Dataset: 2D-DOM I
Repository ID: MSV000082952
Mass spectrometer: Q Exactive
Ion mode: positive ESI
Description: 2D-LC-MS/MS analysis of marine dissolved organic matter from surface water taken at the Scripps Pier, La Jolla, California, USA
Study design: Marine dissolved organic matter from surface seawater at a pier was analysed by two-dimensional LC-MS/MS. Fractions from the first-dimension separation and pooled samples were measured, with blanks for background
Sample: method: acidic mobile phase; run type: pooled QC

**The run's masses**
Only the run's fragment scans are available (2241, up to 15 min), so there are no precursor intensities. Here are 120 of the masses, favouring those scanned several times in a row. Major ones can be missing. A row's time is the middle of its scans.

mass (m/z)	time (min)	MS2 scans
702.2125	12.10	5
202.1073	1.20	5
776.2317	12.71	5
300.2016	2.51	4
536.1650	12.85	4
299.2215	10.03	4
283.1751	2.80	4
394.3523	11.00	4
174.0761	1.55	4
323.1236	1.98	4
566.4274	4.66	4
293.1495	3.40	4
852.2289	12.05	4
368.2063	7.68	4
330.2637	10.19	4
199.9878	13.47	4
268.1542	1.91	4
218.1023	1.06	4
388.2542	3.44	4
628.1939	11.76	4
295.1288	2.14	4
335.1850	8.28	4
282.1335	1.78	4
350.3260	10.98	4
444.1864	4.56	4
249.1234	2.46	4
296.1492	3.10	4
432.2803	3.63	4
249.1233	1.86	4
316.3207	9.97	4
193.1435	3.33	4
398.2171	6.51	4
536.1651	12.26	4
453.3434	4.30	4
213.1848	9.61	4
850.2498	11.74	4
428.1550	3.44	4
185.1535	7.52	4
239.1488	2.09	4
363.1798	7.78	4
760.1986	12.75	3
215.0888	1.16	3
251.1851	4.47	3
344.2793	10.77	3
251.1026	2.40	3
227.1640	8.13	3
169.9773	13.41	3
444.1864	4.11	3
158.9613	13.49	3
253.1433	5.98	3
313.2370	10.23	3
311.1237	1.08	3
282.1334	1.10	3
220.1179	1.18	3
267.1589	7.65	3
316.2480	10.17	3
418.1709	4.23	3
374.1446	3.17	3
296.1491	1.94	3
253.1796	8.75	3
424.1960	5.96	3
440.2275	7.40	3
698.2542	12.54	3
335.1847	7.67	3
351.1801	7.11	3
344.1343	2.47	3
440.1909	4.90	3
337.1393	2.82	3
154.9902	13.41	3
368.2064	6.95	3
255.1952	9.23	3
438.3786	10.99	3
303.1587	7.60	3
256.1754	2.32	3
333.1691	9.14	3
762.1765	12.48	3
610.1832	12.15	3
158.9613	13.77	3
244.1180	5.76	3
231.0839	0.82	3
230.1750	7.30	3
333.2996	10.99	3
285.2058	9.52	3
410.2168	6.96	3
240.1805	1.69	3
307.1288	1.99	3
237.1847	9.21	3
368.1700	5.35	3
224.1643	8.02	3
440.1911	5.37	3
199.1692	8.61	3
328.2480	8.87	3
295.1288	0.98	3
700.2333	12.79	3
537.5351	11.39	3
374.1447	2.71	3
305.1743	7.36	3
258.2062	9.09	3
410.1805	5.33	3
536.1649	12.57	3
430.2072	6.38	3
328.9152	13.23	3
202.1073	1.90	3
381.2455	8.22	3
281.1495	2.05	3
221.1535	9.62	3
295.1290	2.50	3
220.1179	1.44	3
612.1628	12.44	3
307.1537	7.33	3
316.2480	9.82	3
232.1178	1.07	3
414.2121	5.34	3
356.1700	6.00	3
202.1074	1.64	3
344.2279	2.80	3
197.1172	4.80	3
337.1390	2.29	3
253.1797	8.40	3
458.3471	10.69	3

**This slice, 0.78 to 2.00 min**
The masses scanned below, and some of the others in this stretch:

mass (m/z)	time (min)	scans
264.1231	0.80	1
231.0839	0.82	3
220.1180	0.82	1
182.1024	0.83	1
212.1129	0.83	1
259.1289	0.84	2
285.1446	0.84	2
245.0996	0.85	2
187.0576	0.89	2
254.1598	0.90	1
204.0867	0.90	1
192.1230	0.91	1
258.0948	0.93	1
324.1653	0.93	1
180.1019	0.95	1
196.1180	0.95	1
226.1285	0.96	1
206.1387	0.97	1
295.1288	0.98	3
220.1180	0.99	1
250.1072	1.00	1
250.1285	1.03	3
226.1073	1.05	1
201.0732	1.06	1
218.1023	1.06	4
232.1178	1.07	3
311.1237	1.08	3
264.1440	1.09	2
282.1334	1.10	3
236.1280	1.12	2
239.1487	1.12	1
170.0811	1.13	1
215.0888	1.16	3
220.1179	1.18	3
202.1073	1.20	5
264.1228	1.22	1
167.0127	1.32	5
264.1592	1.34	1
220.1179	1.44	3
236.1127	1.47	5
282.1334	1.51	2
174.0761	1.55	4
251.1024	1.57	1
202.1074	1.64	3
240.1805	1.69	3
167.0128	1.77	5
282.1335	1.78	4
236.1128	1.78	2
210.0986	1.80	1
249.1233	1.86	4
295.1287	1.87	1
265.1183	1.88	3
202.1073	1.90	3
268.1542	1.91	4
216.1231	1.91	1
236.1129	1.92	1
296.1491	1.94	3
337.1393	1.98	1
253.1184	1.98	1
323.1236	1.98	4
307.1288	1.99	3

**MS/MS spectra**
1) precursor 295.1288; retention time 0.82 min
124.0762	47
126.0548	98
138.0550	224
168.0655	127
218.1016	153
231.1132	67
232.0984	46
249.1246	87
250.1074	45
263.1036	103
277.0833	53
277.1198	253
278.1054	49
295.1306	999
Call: Composition C14H19N2O5+; not identified further.
Peak assignments: m/z 124.0762 C7H10NO+; m/z 126.0548 C6H8NO2+; m/z 138.0550 C7H8NO2+; m/z 168.0655 C8H10NO3+; m/z 231.1132 C13H15N2O2+ (loss of CH2O2 + H2O); m/z 249.1246 C13H17N2O3+ (loss of CH2O2); m/z 250.1074 C13H16NO4+ (loss of CH3NO); m/z 263.1036 C13H15N2O4+ (loss of CH4O); m/z 277.1198 C14H17N2O4+ (loss of H2O); m/z 295.1306 C14H19N2O5+ (precursor)

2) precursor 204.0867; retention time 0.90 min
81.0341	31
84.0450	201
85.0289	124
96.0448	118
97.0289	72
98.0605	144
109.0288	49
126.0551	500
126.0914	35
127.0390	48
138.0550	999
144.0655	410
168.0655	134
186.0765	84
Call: Composition C8H14NO5+; not identified further. Possibly formed in the source.
Peak assignments: m/z 84.0450 C4H6NO+; m/z 85.0289 C4H5O2+; m/z 96.0448 C5H6NO+; m/z 97.0289 C5H5O2+; m/z 98.0605 C5H8NO+; m/z 109.0288 C6H5O2+; m/z 126.0551 C6H8NO2+ (loss of C2H6O3); m/z 127.0390 C6H7O3+ (loss of C2H7NO2); m/z 138.0550 C7H8NO2+; m/z 144.0655 C6H10NO3+ (loss of C2H4O2); m/z 168.0655 C8H10NO3+ (loss of 2 H2O); m/z 186.0765 C8H12NO4+ (loss of H2O)

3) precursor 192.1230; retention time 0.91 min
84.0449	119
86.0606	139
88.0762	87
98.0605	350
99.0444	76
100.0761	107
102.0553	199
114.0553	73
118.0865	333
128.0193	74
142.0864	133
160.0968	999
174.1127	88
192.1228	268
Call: Composition C8H18NO4+; not identified further. Likely class: Organooxygen compounds.
Peak assignments: m/z 84.0449 C4H6NO+; m/z 86.0606 C4H8NO+; m/z 88.0762 C4H10NO+; m/z 98.0605 C5H8NO+; m/z 99.0444 C5H7O2+; m/z 100.0761 C5H10NO+ (loss of C3H8O3); m/z 102.0553 C4H8NO2+ (loss of C4H10O2); m/z 114.0553 C5H8NO2+; m/z 118.0865 C5H12NO2+ (loss of C3H6O2); m/z 142.0864 C7H12NO2+; m/z 160.0968 C7H14NO3+ (loss of CH4O); m/z 174.1127 C8H16NO3+ (loss of H2O); m/z 192.1228 C8H18NO4+ (precursor)

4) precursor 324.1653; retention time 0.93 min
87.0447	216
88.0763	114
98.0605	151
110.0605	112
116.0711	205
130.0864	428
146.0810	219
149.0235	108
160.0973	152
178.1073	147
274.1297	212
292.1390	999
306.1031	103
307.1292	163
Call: C13H26NO8+; most likely C13H25NO8 as [M+H]+. No structure assigned. Likely class: Organooxygen compounds.
Peak assignments: m/z 87.0447 C4H7O2+; m/z 88.0763 C4H10NO+; m/z 98.0605 C5H8NO+; m/z 110.0605 C6H8NO+; m/z 116.0711 C5H10NO2+; m/z 130.0864 C6H12NO2+; m/z 146.0810 C6H12NO3+; m/z 149.0235 C8H5O3+; m/z 160.0973 C7H14NO3+; m/z 178.1073 C7H16NO4+; m/z 274.1297 C12H20NO6+; m/z 292.1390 C12H22NO7+ (loss of CH4O)

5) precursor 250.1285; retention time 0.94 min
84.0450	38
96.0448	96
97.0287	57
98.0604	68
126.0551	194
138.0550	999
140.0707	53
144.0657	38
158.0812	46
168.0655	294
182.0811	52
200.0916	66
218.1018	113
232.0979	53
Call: Tentatively COC1OC(CO)C(OC)C(O)C1NC(C)=O or a related isomer (C10H19NO6, [M+H]+). Likely class: Organooxygen compounds.
Peak assignments: m/z 96.0448 C5H6NO+; m/z 97.0287 C5H5O2+; m/z 98.0604 C5H8NO+; m/z 126.0551 C6H8NO2+; m/z 138.0550 C7H8NO2+; m/z 140.0707 C7H10NO2+; m/z 158.0812 C7H12NO3+ (loss of C3H8O3); m/z 168.0655 C8H10NO3+; m/z 182.0811 C9H12NO3+; m/z 200.0916 C9H14NO4+; m/z 218.1018 C9H16NO5+ (loss of CH4O)

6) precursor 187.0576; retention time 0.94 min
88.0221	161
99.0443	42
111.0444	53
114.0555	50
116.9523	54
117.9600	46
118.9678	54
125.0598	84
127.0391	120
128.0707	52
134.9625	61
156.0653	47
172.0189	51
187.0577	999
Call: Ion formula probably C6H12NaO5+. This scan alone may not settle the call.

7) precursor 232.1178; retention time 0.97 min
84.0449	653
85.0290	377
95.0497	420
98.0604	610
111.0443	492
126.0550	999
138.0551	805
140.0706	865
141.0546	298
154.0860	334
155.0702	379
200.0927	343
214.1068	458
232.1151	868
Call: Appears at about the same time as scan 5, and the two masses fit one molecule, C10H19NO6, as [M+H]+ there and [M+H-H2O]+ here. From this scan alone: Neutral losses: H2O to 214.1068, CH4O to 200.0927, C3H9NO2 to 141.0546. Small ions: 155.0702 C8H11O3+, 141.0546 C7H9O3+, 140.0706 C7H10NO2+, 126.0550 C6H8NO2+, 111.0443 C6H7O2+, 98.0604 C5H8NO+, 95.0497 C6H7O+, 85.0290 C4H5O2+, 84.0449 C4H6NO+. Commonly read as 84.0449 (glutamate or glutamine fragment), though other structures fit.

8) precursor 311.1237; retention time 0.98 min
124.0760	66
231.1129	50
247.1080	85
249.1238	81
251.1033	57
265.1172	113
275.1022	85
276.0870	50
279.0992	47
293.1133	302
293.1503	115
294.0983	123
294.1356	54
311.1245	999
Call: C14H19N2O6+; most likely C14H18N2O6 as [M+H]+. No structure assigned.
Peak assignments: m/z 124.0760 C7H10NO+; m/z 231.1129 C13H15N2O2+ (loss of CH4O4); m/z 247.1080 C13H15N2O3+ (loss of CH2O2 + H2O); m/z 249.1238 C13H17N2O3+ (loss of CH2O3); m/z 251.1033 C12H15N2O4+ (loss of C2H4O2); m/z 276.0870 C14H14NO5+ (loss of H2O + NH3); m/z 293.1133 C14H17N2O5+ (loss of H2O); m/z 294.0983 C14H16NO6+ (loss of NH3); m/z 311.1245 C14H19N2O6+ (precursor)

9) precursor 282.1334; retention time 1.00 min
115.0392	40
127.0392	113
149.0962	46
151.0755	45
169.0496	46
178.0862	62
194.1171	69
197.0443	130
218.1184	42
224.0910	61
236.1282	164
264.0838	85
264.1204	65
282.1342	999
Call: Tentatively CC(=O)CC(C)NC(Cc1ccc(O)c(O)c1)C(=O)O or a related isomer (C14H19NO5, [M+H]+).
Peak assignments: m/z 115.0392 C5H7O3+; m/z 127.0392 C6H7O3+; m/z 149.0962 C10H13O+; m/z 151.0755 C9H11O2+; m/z 169.0496 C8H9O4+; m/z 178.0862 C10H12NO2+; m/z 194.1171 C11H16NO2+ (loss of C3H4O3); m/z 197.0443 C9H9O5+ (loss of C5H11N); m/z 218.1184 C13H16NO2+ (loss of CH2O2 + H2O); m/z 236.1282 C13H18NO3+ (loss of CH2O2); m/z 282.1342 C14H20NO5+ (precursor)

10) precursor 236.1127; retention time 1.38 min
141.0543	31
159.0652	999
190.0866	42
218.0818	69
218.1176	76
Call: Likely triacetin, CC(=O)OCC(COC(C)=O)OC(C)=O (C9H14O6, [M+NH4]+).
Peak assignments: m/z 159.0652 C7H11O4+ (loss of C2H7NO2)
Chance of each structure for C9H14O6 [M+NH4]+: triacetin, CC(=O)OCC(COC(C)=O)OC(C)=O 0.79; 1,1-diacetyloxypropan-2-yl acetate, CC(=O)OC(C)C(OC(C)=O)OC(C)=O 0.04; not listed 0.17

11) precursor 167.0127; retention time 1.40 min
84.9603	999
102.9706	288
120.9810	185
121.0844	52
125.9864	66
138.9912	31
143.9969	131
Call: Reads as inorganic or metal-containing ion.

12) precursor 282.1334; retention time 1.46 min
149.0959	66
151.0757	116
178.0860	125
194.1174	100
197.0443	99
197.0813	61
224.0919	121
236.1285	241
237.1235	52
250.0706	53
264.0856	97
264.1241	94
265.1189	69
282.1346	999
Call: Tentatively CC(=O)CC(C)NC(Cc1ccc(O)c(O)c1)C(=O)O or a related isomer (C14H19NO5, [M+H]+).
Peak assignments: m/z 149.0959 C10H13O+; m/z 151.0757 C9H11O2+; m/z 178.0860 C10H12NO2+; m/z 194.1174 C11H16NO2+ (loss of C3H4O3); m/z 197.0443 C9H9O5+ (loss of C5H11N); m/z 197.0813 C10H13O4+ (loss of C4H7NO); m/z 224.0919 C11H14NO4+ (loss of C3H6O); m/z 236.1285 C13H18NO3+ (loss of CH2O2); m/z 264.1241 C14H18NO4+ (loss of H2O); m/z 282.1346 C14H20NO5+ (precursor)

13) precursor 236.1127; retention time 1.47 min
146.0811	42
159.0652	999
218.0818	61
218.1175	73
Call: Likely triacetin, CC(=O)OCC(COC(C)=O)OC(C)=O (C9H14O6, [M+NH4]+).
Peak assignments: m/z 159.0652 C7H11O4+ (loss of C2H7NO2)
Chance of each structure for C9H14O6 [M+NH4]+: triacetin, CC(=O)OCC(COC(C)=O)OC(C)=O 0.79; 1,1-diacetyloxypropan-2-yl acetate, CC(=O)OC(C)C(OC(C)=O)OC(C)=O 0.04; not listed 0.17

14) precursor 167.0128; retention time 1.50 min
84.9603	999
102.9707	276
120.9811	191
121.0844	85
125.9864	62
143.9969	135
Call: Reads as inorganic or metal-containing ion.

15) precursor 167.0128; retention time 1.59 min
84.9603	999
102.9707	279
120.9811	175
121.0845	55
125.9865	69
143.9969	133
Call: Reads as inorganic or metal-containing ion.

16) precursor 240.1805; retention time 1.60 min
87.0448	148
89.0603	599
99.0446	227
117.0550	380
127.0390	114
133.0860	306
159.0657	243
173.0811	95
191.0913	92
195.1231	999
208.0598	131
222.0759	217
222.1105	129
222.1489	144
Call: C10H26NO5+; most likely C10H22O5 as [M+NH4]+. No structure assigned. This scan alone may not settle the call.
Peak assignments: m/z 87.0448 C4H7O2+; m/z 89.0603 C4H9O2+; m/z 99.0446 C5H7O2+; m/z 117.0550 C5H9O3+; m/z 195.1231 C8H19O5+ (loss of C2H7N)

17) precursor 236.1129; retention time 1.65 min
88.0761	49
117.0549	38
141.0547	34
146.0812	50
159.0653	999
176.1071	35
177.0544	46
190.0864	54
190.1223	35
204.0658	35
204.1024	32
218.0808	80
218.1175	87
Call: Likely triacetin, CC(=O)OCC(COC(C)=O)OC(C)=O (C9H14O6, [M+NH4]+).
Peak assignments: m/z 159.0653 C7H11O4+ (loss of C2H7NO2)
Chance of each structure for C9H14O6 [M+NH4]+: triacetin, CC(=O)OCC(COC(C)=O)OC(C)=O 0.78; 1,1-diacetyloxypropan-2-yl acetate, CC(=O)OC(C)C(OC(C)=O)OC(C)=O 0.04; not listed 0.18

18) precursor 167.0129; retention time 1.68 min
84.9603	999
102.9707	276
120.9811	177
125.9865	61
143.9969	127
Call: Reads as inorganic or metal-containing ion.

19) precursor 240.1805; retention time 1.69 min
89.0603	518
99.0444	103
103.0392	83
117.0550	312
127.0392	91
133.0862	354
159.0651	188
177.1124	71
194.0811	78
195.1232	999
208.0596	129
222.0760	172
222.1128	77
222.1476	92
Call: C10H26NO5+; most likely C10H22O5 as [M+NH4]+. No structure assigned. Likely class: Organooxygen compounds.
Peak assignments: m/z 89.0603 C4H9O2+; m/z 99.0444 C5H7O2+; m/z 103.0392 C4H7O3+; m/z 117.0550 C5H9O3+; m/z 177.1124 C8H17O4+; m/z 195.1232 C8H19O5+ (loss of C2H7N)
Chance of each structure for C10H22O5 [M+NH4]+: 3,6,9,12-Tetraoxatetradecan-1-ol, CCOCCOCCOCCOCCO 0.43; not listed 0.57

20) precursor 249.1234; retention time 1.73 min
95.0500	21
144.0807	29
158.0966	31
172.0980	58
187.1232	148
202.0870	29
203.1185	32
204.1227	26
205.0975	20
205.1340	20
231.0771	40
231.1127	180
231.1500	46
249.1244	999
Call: C13H17N2O3+; most likely C13H16N2O3 as [M+H]+. No structure assigned.
Peak assignments: m/z 95.0500 C6H7O+; m/z 144.0807 C10H10N+; m/z 158.0966 C11H12N+ (loss of C2H5NO3); m/z 172.0980 C8H14NO3+ (loss of C5H3N); m/z 187.1232 C12H15N2+ (loss of CH2O3); m/z 202.0870 C12H12NO2+ (loss of CH5NO); m/z 203.1185 C12H15N2O+ (loss of CH2O2); m/z 205.0975 C11H13N2O2+ (loss of C2H4O); m/z 205.1340 C12H17N2O+ (loss of CO2); m/z 231.1127 C13H15N2O2+ (loss of H2O); m/z 249.1244 C13H17N2O3+ (precursor)

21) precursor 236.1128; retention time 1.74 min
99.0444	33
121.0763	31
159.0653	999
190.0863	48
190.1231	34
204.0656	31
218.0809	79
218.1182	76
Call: Likely triacetin, CC(=O)OCC(COC(C)=O)OC(C)=O (C9H14O6, [M+NH4]+).
Peak assignments: m/z 159.0653 C7H11O4+ (loss of C2H7NO2)
Chance of each structure for C9H14O6 [M+NH4]+: triacetin, CC(=O)OCC(COC(C)=O)OC(C)=O 0.79; 1,1-diacetyloxypropan-2-yl acetate, CC(=O)OC(C)C(OC(C)=O)OC(C)=O 0.04; not listed 0.17

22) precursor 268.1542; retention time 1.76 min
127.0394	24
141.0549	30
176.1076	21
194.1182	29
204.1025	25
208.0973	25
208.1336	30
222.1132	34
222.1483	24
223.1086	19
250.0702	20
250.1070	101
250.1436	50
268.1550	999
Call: Composition C14H22NO4+; not identified further.
Peak assignments: m/z 127.0394 C6H7O3+; m/z 141.0549 C7H9O3+; m/z 176.1076 C11H14NO+ (loss of C3H8O3); m/z 194.1182 C11H16NO2+ (loss of C3H6O2); m/z 204.1025 C12H14NO2+; m/z 208.0973 C11H14NO3+ (loss of C3H8O); m/z 208.1336 C12H18NO2+ (loss of C2H4O2); m/z 222.1132 C12H16NO3+ (loss of C2H6O); m/z 222.1483 C13H20NO2+ (loss of CH2O2); m/z 250.1436 C14H20NO3+ (loss of H2O); m/z 268.1550 C14H22NO4+ (precursor)
Chance of each structure for C14H21NO4 [M+H]+: 3,5-diethoxycarbonyl-1,4-dihydrocollidine, CCOC(=O)C1=C(C)NC(C)=C(C(=O)OCC)C1C 0.39; CC(C)CC(NCCc1ccc(O)c(O)c1)C(=O)O 0.06; 3-(3,4-dihydroxyphenyl)-2-(pentylamino)propanoic acid, CCCCCNC(Cc1ccc(O)c(O)c1)C(=O)O 0.05; CCCC(C)NC(Cc1ccc(O)c(O)c1)C(=O)O 0.05; not listed 0.45

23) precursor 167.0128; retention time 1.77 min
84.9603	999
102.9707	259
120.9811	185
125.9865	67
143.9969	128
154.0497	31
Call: Reads as inorganic or metal-containing ion.

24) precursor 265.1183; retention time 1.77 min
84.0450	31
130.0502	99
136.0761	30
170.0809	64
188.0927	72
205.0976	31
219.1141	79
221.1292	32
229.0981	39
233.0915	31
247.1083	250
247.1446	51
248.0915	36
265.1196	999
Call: C13H17N2O4+; most likely C13H16N2O4 as [M+H]+. No structure assigned.
Peak assignments: m/z 84.0450 C4H6NO+; m/z 130.0502 C5H8NO3+; m/z 136.0761 C8H10NO+; m/z 170.0809 C8H12NO3+ (loss of C5H5NO); m/z 188.0927 C8H14NO4+ (loss of C5H3N); m/z 205.0976 C11H13N2O2+ (loss of C2H4O2); m/z 219.1141 C12H15N2O2+ (loss of CH2O2); m/z 221.1292 C12H17N2O2+ (loss of CO2); m/z 229.0981 C13H13N2O2+ (loss of 2 H2O); m/z 247.1083 C13H15N2O3+ (loss of H2O); m/z 248.0915 C13H14NO4+ (loss of NH3); m/z 265.1196 C13H17N2O4+ (precursor)

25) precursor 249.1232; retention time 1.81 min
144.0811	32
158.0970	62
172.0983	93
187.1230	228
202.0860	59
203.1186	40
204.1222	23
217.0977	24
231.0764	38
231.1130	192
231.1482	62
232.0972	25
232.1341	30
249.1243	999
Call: C13H17N2O3+; most likely C13H16N2O3 as [M+H]+. No structure assigned.
Peak assignments: m/z 144.0811 C10H10N+; m/z 158.0970 C11H12N+ (loss of C2H5NO3); m/z 187.1230 C12H15N2+ (loss of CH2O3); m/z 202.0860 C12H12NO2+ (loss of CH5NO); m/z 203.1186 C12H15N2O+ (loss of CH2O2); m/z 217.0977 C12H13N2O2+ (loss of CH4O); m/z 231.1130 C13H15N2O2+ (loss of H2O); m/z 232.0972 C13H14NO3+ (loss of NH3); m/z 249.1243 C13H17N2O3+ (precursor)

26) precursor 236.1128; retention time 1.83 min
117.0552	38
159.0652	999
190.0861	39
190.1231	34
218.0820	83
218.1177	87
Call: Likely triacetin, CC(=O)OCC(COC(C)=O)OC(C)=O (C9H14O6, [M+NH4]+).
Peak assignments: m/z 159.0652 C7H11O4+ (loss of C2H7NO2)
Chance of each structure for C9H14O6 [M+NH4]+: triacetin, CC(=O)OCC(COC(C)=O)OC(C)=O 0.79; 1,1-diacetyloxypropan-2-yl acetate, CC(=O)OC(C)C(OC(C)=O)OC(C)=O 0.04; not listed 0.17

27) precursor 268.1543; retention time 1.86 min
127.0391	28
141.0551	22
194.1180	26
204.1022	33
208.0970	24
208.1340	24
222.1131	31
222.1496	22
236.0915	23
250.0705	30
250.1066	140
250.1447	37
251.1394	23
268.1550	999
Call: C14H22NO4+; most likely C14H21NO4 as [M+H]+. No structure assigned.
Peak assignments: m/z 127.0391 C6H7O3+; m/z 141.0551 C7H9O3+; m/z 194.1180 C11H16NO2+ (loss of C3H6O2); m/z 204.1022 C12H14NO2+; m/z 208.0970 C11H14NO3+ (loss of C3H8O); m/z 208.1340 C12H18NO2+ (loss of C2H4O2); m/z 222.1131 C12H16NO3+ (loss of C2H6O); m/z 222.1496 C13H20NO2+ (loss of CH2O2); m/z 250.1447 C14H20NO3+ (loss of H2O); m/z 268.1550 C14H22NO4+ (precursor)

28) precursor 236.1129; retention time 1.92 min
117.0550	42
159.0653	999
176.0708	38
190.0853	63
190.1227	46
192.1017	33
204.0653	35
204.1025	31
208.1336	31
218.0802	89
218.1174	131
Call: Likely triacetin, CC(=O)OCC(COC(C)=O)OC(C)=O (C9H14O6, [M+NH4]+).
Peak assignments: m/z 117.0550 C5H9O3+; m/z 159.0653 C7H11O4+ (loss of C2H7NO2)
Chance of each structure for C9H14O6 [M+NH4]+: triacetin, CC(=O)OCC(COC(C)=O)OC(C)=O 0.79; 1,1-diacetyloxypropan-2-yl acetate, CC(=O)OC(C)C(OC(C)=O)OC(C)=O 0.04; not listed 0.17

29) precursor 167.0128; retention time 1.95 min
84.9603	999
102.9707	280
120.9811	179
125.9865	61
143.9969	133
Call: Reads as inorganic or metal-containing ion.

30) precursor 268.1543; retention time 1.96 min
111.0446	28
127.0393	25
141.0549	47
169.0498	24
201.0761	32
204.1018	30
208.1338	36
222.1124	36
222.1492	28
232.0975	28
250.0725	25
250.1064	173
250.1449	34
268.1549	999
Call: C14H22NO4+; most likely C14H21NO4 as [M+H]+. No structure assigned.
Peak assignments: m/z 111.0446 C6H7O2+; m/z 127.0393 C6H7O3+; m/z 141.0549 C7H9O3+; m/z 169.0498 C8H9O4+ (loss of C6H13N); m/z 204.1018 C12H14NO2+; m/z 208.1338 C12H18NO2+ (loss of C2H4O2); m/z 222.1124 C12H16NO3+ (loss of C2H6O); m/z 222.1492 C13H20NO2+ (loss of CH2O2); m/z 250.1449 C14H20NO3+ (loss of H2O); m/z 268.1549 C14H22NO4+ (precursor)

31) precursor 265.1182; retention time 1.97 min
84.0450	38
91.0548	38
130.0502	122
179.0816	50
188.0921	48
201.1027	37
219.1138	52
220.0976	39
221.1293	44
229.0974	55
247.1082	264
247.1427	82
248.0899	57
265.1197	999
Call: C13H17N2O4+; most likely C13H16N2O4 as [M+H]+. No structure assigned.
Peak assignments: m/z 84.0450 C4H6NO+; m/z 91.0548 C7H7+; m/z 130.0502 C5H8NO3+; m/z 179.0816 C9H11N2O2+ (loss of C4H6O2); m/z 188.0921 C8H14NO4+ (loss of C5H3N); m/z 201.1027 C12H13N2O+ (loss of CH2O2 + H2O); m/z 219.1138 C12H15N2O2+ (loss of CH2O2); m/z 220.0976 C12H14NO3+ (loss of CH3NO); m/z 221.1293 C12H17N2O2+ (loss of CO2); m/z 229.0974 C13H13N2O2+ (loss of 2 H2O); m/z 247.1082 C13H15N2O3+ (loss of H2O); m/z 265.1197 C13H17N2O4+ (precursor)

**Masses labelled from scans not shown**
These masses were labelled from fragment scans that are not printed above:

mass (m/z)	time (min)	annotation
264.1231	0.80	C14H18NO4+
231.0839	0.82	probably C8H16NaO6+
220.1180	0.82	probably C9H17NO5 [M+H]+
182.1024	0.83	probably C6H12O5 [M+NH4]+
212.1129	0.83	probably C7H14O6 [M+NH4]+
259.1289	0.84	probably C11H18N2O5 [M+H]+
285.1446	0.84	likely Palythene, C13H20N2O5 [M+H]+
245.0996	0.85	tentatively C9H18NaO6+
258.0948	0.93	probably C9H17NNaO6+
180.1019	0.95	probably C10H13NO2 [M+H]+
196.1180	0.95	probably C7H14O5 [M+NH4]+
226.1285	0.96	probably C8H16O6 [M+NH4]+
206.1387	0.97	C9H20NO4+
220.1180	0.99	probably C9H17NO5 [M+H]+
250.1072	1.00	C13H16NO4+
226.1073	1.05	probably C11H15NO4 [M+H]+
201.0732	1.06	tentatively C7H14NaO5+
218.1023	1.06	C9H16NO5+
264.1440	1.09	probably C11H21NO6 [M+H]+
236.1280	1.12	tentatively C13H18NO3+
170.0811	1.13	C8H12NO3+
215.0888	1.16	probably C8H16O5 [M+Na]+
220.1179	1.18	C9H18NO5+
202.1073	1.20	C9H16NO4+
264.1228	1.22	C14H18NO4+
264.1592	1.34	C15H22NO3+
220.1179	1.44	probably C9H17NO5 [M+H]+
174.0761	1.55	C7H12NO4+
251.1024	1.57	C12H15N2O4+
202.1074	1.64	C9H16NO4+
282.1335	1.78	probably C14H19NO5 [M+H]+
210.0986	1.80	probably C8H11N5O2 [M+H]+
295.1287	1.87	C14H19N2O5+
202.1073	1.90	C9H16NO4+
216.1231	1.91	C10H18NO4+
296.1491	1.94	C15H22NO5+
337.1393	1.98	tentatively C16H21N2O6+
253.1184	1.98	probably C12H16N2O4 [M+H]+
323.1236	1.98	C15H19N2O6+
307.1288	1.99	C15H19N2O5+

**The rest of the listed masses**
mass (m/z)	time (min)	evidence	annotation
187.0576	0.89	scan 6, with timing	probably [M+Na]+ of the molecule that gives 182.1024 (C6H12O5)
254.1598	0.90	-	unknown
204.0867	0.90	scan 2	C8H14NO5+
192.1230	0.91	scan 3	C8H18NO4+
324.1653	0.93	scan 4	probably C13H25NO8 [M+H]+
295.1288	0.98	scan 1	C14H19N2O5+
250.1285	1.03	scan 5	tentatively COC1OC(CO)C(OC)C(O)C1NC(C)=O or an isomer, C10H19NO6 [M+H]+
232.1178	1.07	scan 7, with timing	probably [M+H-H2O]+ of the molecule that gives 250.1285 (tentatively COC1OC(CO)C(OC)C(O)C1NC(C)=O or an isomer)
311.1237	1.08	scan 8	probably C14H18N2O6 [M+H]+
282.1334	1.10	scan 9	tentatively CC(=O)CC(C)NC(Cc1ccc(O)c(O)c1)C(=O)O or an isomer, C14H19NO5 [M+H]+
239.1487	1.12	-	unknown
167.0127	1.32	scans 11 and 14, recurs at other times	probably an inorganic or metal-containing ion (perhaps background, or a peak's tail)
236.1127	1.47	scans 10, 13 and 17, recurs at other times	likely triacetin, C9H14O6 [M+NH4]+ (perhaps background, or a peak's tail)
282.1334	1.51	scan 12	tentatively CC(=O)CC(C)NC(Cc1ccc(O)c(O)c1)C(=O)O or an isomer, C14H19NO5 [M+H]+
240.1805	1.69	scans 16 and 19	probably C10H22O5 [M+NH4]+
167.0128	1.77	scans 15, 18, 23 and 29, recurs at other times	probably an inorganic or metal-containing ion (perhaps background, or a peak's tail)
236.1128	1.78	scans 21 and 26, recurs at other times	likely triacetin, C9H14O6 [M+NH4]+ (perhaps background, or a peak's tail)
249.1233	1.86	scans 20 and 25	probably C13H16N2O3 [M+H]+
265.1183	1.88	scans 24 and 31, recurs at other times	probably C13H16N2O4 [M+H]+ (perhaps background, or a peak's tail)
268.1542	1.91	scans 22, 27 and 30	probably C14H21NO4 [M+H]+
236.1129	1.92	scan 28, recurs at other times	likely triacetin, C9H14O6 [M+NH4]+ (perhaps background, or a peak's tail)

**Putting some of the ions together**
- At 0.83 min, 2 masses probably come from one molecule, C6H12O5: 182.1024 [M+NH4]+ and 187.0576 [M+Na]+.
- At 1.03 min, 2 masses probably come from one molecule, tentatively COC1OC(CO)C(OC)C(O)C1NC(C)=O or an isomer (C10H19NO6): 250.1285 [M+H]+ and 232.1178 [M+H-H2O]+.